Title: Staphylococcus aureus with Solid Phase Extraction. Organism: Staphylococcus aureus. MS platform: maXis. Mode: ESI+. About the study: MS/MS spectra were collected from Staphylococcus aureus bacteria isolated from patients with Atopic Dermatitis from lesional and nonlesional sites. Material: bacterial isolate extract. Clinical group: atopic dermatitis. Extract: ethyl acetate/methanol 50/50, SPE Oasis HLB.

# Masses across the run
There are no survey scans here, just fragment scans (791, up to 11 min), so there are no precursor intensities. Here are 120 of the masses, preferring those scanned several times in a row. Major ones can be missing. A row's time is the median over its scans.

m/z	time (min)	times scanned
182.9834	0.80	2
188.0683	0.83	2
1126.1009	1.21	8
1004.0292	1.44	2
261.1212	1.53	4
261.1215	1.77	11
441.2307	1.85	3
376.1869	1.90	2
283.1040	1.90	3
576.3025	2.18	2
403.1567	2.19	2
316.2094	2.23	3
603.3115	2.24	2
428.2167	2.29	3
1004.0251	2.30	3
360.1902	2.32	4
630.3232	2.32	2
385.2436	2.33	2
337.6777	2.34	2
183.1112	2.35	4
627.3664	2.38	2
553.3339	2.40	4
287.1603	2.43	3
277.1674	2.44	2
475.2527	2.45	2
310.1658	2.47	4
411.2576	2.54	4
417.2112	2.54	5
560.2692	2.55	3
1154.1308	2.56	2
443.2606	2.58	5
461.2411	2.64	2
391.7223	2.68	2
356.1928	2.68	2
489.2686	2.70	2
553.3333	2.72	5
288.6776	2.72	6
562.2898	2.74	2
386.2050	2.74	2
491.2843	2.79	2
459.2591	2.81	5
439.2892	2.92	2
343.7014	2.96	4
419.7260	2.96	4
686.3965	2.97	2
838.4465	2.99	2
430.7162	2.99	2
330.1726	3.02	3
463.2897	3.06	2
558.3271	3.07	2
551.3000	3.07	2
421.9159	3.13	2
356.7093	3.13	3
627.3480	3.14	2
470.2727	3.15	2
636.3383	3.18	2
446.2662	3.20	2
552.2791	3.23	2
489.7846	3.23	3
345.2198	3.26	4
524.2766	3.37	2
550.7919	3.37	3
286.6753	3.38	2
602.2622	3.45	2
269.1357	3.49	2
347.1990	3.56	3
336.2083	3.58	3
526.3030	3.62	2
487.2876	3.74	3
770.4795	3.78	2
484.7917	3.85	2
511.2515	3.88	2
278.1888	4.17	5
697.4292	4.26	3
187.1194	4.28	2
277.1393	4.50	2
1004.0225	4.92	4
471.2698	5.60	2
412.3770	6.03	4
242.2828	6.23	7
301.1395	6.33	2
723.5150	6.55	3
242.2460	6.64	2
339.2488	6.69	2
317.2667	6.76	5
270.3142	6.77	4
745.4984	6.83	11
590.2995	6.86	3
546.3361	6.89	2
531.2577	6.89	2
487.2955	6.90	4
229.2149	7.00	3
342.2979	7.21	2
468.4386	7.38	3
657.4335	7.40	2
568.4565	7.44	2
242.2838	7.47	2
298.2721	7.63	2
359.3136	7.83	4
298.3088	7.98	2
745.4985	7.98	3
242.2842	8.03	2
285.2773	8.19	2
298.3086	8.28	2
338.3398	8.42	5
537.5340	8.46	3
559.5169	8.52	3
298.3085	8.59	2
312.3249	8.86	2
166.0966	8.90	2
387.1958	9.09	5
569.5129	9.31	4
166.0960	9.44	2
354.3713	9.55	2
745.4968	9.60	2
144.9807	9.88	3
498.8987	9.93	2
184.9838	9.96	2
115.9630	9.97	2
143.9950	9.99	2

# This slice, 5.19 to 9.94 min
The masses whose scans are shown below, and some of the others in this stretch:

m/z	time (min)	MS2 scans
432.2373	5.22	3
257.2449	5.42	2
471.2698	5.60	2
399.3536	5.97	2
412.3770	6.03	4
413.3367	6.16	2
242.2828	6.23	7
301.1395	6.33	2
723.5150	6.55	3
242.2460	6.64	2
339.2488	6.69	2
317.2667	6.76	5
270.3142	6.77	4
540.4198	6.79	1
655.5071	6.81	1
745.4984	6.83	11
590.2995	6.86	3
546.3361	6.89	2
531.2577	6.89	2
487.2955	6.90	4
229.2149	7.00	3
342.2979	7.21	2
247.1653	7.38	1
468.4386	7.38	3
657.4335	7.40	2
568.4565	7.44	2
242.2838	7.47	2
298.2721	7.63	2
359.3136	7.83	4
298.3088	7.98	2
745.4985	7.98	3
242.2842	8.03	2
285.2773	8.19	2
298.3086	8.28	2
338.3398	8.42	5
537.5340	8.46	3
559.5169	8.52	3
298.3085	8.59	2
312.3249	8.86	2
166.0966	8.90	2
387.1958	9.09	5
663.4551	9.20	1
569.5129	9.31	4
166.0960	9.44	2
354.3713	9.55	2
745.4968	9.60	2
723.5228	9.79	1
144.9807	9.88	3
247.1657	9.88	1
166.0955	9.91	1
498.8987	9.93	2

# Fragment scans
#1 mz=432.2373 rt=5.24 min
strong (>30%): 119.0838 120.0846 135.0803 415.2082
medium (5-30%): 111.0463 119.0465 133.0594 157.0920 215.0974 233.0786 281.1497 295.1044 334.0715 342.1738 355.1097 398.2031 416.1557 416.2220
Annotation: Tentative composition C24H34NO6+. Estimated probability 0.74.
Peak assignments:
119.0838: C9H11+
135.0803: C9H11O+
233.0786: C13H13O4+ loss of C11H21NO2
281.1497: C19H21O2+ loss of C5H13NO4
415.2082: C24H31O6+ loss of NH3

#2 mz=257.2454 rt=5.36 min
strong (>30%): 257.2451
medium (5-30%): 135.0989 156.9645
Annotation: Ion formula C16H33O2+; adduct and structure open. This scan alone may not settle the call.

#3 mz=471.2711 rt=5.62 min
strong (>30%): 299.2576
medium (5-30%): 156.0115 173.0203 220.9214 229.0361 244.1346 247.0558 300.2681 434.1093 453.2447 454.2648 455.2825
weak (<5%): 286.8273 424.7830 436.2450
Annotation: Probably LPG 15:0, C21H43O9P, as [M+H]+. This scan alone may not settle the call. Estimated probability 0.72.
Peak assignments:
173.0203: C3H10O6P+
299.2576: C18H35O3+ loss of C3H9O6P

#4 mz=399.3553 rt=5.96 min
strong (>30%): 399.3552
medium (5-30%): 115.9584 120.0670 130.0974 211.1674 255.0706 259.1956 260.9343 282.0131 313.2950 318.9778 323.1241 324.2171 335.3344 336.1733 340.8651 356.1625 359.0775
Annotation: Tentative composition C23H47N2O3+. This scan alone may not settle the call.

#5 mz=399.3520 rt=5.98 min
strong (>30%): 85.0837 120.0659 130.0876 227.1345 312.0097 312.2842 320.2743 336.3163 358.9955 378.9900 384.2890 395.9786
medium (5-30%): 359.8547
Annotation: Tentative composition C23H47N2O3+. This scan alone may not settle the call.

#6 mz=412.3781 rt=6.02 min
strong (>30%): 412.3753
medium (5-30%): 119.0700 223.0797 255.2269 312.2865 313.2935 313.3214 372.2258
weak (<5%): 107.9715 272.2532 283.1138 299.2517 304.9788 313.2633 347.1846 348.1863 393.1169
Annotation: Ion formula C25H50NO3+; adduct and structure open. This scan alone may not settle the call.

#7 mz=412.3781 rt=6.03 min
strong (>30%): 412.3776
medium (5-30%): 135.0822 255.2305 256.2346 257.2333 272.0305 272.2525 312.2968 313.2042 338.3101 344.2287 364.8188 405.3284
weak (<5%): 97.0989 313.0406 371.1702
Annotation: Ion formula C25H50NO3+; adduct and structure open. This scan alone may not settle the call.

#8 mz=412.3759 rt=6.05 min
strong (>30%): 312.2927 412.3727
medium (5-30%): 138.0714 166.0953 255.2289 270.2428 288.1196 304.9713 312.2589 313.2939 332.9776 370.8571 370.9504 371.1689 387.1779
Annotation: Ion formula C25H50NO3+; adduct and structure open. This scan alone may not settle the call.

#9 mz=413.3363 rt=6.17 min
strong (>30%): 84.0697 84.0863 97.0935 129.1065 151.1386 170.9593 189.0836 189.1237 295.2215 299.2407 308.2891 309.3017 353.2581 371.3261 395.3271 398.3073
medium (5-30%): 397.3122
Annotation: Precursor loses H2O to 395.3271, C2H2O to 371.3261.

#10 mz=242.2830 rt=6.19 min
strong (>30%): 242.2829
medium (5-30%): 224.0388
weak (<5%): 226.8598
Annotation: Tentative composition C16H36N+. This scan alone may not settle the call.

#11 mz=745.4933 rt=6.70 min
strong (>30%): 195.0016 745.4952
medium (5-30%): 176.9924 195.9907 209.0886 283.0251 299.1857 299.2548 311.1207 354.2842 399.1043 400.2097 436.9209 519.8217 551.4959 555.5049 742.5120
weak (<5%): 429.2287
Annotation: Likely formula C38H75O10P ([M+Na]+, ion C38H75NaO10P+). Estimated probability 0.83.
Peak assignments:
195.0016: C3H9NaO6P+
299.2548: C18H35O3+
745.4952: C38H75NaO10P+ precursor

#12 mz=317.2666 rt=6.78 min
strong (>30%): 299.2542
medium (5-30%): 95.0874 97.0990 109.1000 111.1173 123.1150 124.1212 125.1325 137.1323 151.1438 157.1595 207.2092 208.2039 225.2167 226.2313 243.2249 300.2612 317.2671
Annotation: Level 3: C18H36O4 | [M+H]+ | MG 15:0 or isomer.
Peak assignments:
97.0990: C7H13+
109.1000: C8H13+
111.1173: C8H15+
123.1150: C9H15+
125.1325: C9H17+ loss of C9H20O4
137.1323: C10H17+
157.1595: C10H21O+ loss of C8H16O3
207.2092: C15H27+
299.2542: C18H35O3+ loss of H2O
317.2671: C18H37O4+ precursor

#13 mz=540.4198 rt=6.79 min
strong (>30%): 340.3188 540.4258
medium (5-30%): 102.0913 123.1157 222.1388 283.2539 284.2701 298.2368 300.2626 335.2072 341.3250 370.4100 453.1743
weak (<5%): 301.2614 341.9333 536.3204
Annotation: Tentative composition C31H58NO6+. This scan alone may not settle the call. Estimated probability 0.70.
Peak assignments:
102.0913: C5H12NO+
123.1157: C9H15+
298.2368: C17H32NO3+
340.3188: C21H42NO2+
540.4258: C31H58NO6+ precursor

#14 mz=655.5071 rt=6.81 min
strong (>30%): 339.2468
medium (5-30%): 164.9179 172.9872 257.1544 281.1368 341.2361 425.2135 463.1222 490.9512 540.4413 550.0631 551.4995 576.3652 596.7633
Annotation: Appears at about the same time as scan 12, and together they fit one molecule, C18H36O4, as [M+H]+ there and [2M+Na]+ here. So this ion is probably C36H72NaO8+.

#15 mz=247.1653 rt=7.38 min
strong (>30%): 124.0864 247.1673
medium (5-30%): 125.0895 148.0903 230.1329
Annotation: Ion formula C12H19N6+; adduct and structure open. Estimated probability 0.92.
Peak assignments:
124.0864: C6H10N3+ loss of C6H9N3
247.1673: C12H19N6+ precursor

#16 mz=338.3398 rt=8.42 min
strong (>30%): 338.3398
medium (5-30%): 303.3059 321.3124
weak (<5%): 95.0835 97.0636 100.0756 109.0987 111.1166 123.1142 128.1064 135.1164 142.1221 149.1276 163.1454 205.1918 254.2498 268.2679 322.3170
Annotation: Likely formula C22H43NO ([M+H]+, ion C22H44NO+). Estimated probability 0.95.
Peak assignments:
95.0835: C7H11+
97.0636: C6H9O+
100.0756: C5H10NO+
111.1166: C8H15+
128.1064: C7H14NO+
135.1164: C10H15+
142.1221: C8H16NO+ loss of C14H28
254.2498: C16H32NO+ loss of C6H12
303.3059: C22H39+ loss of H2O + NH3
321.3124: C22H41O+ loss of NH3
338.3398: C22H44NO+ precursor

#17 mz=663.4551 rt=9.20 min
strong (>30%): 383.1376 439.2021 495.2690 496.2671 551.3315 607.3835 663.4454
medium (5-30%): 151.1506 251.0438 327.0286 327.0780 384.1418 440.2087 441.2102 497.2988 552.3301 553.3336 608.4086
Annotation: C42H63O4P, [M+H]+: Tris(2,4-di-tert-butylphenyl)phosphate or an isomer (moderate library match). CC(C)(C)c1ccc(OP(=O)(Oc2ccc(C(C)(C)C)cc2C(C)(C)C)Oc2ccc(C(C)(C)C)cc2C(C)(C)C)c(C(C)(C)C)c1.
Peak assignments:
383.1376: C22H24O4P+
439.2021: C26H32O4P+
495.2690: C30H40O4P+ loss of C12H24
551.3315: C34H48O4P+ loss of C8H16
663.4454: C42H64O4P+ precursor

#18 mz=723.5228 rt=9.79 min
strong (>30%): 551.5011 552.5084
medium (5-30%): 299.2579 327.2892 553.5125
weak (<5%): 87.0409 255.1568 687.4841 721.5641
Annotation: Likely formula C38H75O10P ([M+H]+, ion C38H76O10P+). This scan alone may not settle the call. Estimated probability 0.82.
Peak assignments:
255.1568: C14H23O4+
299.2579: C18H35O3+
327.2892: C20H39O3+
551.5011: C35H67O4+ loss of C3H9O6P

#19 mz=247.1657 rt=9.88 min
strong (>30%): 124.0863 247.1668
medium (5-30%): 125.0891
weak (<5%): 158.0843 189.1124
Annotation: Ion formula C12H19N6+; adduct and structure open. Estimated probability 0.92.
Peak assignments:
124.0863: C6H10N3+ loss of C6H9N3
189.1124: C10H13N4+ loss of C2H6N2
247.1668: C12H19N6+ precursor

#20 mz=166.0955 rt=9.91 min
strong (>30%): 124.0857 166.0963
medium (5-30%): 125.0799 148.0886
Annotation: Likely formula C8H11N3O ([M+H]+, ion C8H12N3O+). Estimated probability 0.97.
Peak assignments:
124.0857: C6H10N3+ loss of C2H2O
166.0963: C8H12N3O+ precursor

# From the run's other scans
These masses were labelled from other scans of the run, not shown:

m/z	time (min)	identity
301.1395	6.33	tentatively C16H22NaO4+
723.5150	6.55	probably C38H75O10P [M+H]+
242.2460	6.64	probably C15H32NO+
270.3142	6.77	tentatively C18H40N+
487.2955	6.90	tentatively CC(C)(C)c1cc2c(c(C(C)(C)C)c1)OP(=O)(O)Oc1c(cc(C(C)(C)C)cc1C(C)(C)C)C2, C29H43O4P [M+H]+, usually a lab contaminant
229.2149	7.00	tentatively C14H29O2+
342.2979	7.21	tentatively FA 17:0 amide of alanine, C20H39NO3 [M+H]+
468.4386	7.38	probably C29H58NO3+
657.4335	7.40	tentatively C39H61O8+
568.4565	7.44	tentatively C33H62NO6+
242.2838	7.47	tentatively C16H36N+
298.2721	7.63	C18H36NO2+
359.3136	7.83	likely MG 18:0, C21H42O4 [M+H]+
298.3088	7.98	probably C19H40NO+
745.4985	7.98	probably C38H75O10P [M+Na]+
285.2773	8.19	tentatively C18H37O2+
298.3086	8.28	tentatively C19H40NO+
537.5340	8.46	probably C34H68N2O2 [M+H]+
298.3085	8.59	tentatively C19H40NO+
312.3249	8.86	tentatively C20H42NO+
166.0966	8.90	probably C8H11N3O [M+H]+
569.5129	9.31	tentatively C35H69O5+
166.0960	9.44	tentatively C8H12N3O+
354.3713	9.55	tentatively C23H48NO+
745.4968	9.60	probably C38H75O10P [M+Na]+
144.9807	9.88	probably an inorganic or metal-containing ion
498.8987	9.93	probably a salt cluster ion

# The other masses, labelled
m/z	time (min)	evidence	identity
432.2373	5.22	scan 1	tentatively C24H34NO6+
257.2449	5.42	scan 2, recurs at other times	probably C16H33O2+ (perhaps background, or a peak's tail)
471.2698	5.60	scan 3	likely LPG 15:0, C21H43O9P [M+H]+
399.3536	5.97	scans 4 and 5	tentatively C23H47N2O3+
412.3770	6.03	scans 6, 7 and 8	probably C25H50NO3+
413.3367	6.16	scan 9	no label
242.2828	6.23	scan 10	tentatively C16H36N+
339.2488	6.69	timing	probably [M+Na]+ of the molecule that gives 317.2667 (tentatively MG 15:0 or an isomer)
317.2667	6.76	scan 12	tentatively MG 15:0 or an isomer, C18H36O4 [M+H]+
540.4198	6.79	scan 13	tentatively C31H58NO6+
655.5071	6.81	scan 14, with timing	probably [2M+Na]+ of the molecule that gives 317.2667 (tentatively MG 15:0 or an isomer)
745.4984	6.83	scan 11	probably C38H75O10P [M+Na]+
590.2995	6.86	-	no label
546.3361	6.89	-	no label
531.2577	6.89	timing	probably [M+2Na-H]+ of the molecule that gives 487.2955 (C29H43O4P), usually a lab contaminant
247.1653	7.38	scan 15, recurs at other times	C12H19N6+ (perhaps background, or a peak's tail)
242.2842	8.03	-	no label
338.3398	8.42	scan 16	probably C22H43NO [M+H]+
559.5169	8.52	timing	probably [M+Na]+ of the molecule that gives 537.5340 (C34H68N2O2)
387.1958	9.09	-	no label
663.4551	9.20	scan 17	tentatively Tris(2,4-di-tert-butylphenyl)phosphate or an isomer, C42H63O4P [M+H]+, usually a lab contaminant
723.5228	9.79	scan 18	probably C38H75O10P [M+H]+
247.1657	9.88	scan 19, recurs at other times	C12H19N6+ (perhaps background, or a peak's tail)
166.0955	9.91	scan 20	probably C8H11N3O [M+H]+

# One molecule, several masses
- At 6.76 min, 3 masses probably come from one molecule, tentatively MG 15:0 or an isomer (C18H36O4): 317.2667 [M+H]+, 339.2488 [M+Na]+ and 655.5071 [2M+Na]+.
- At 6.90 min, 2 masses probably come from one molecule, tentatively CC(C)(C)c1cc2c(c(C(C)(C)C)c1)OP(=O)(O)Oc1c(cc(C(C)(C)C)cc1C(C)(C)C)C2 (C29H43O4P), usually a lab contaminant: 487.2955 [M+H]+ and 531.2577 [M+2Na-H]+.
- At 8.46 min, 2 masses probably come from one molecule, C34H68N2O2: 537.5340 [M+H]+ and 559.5169 [M+Na]+.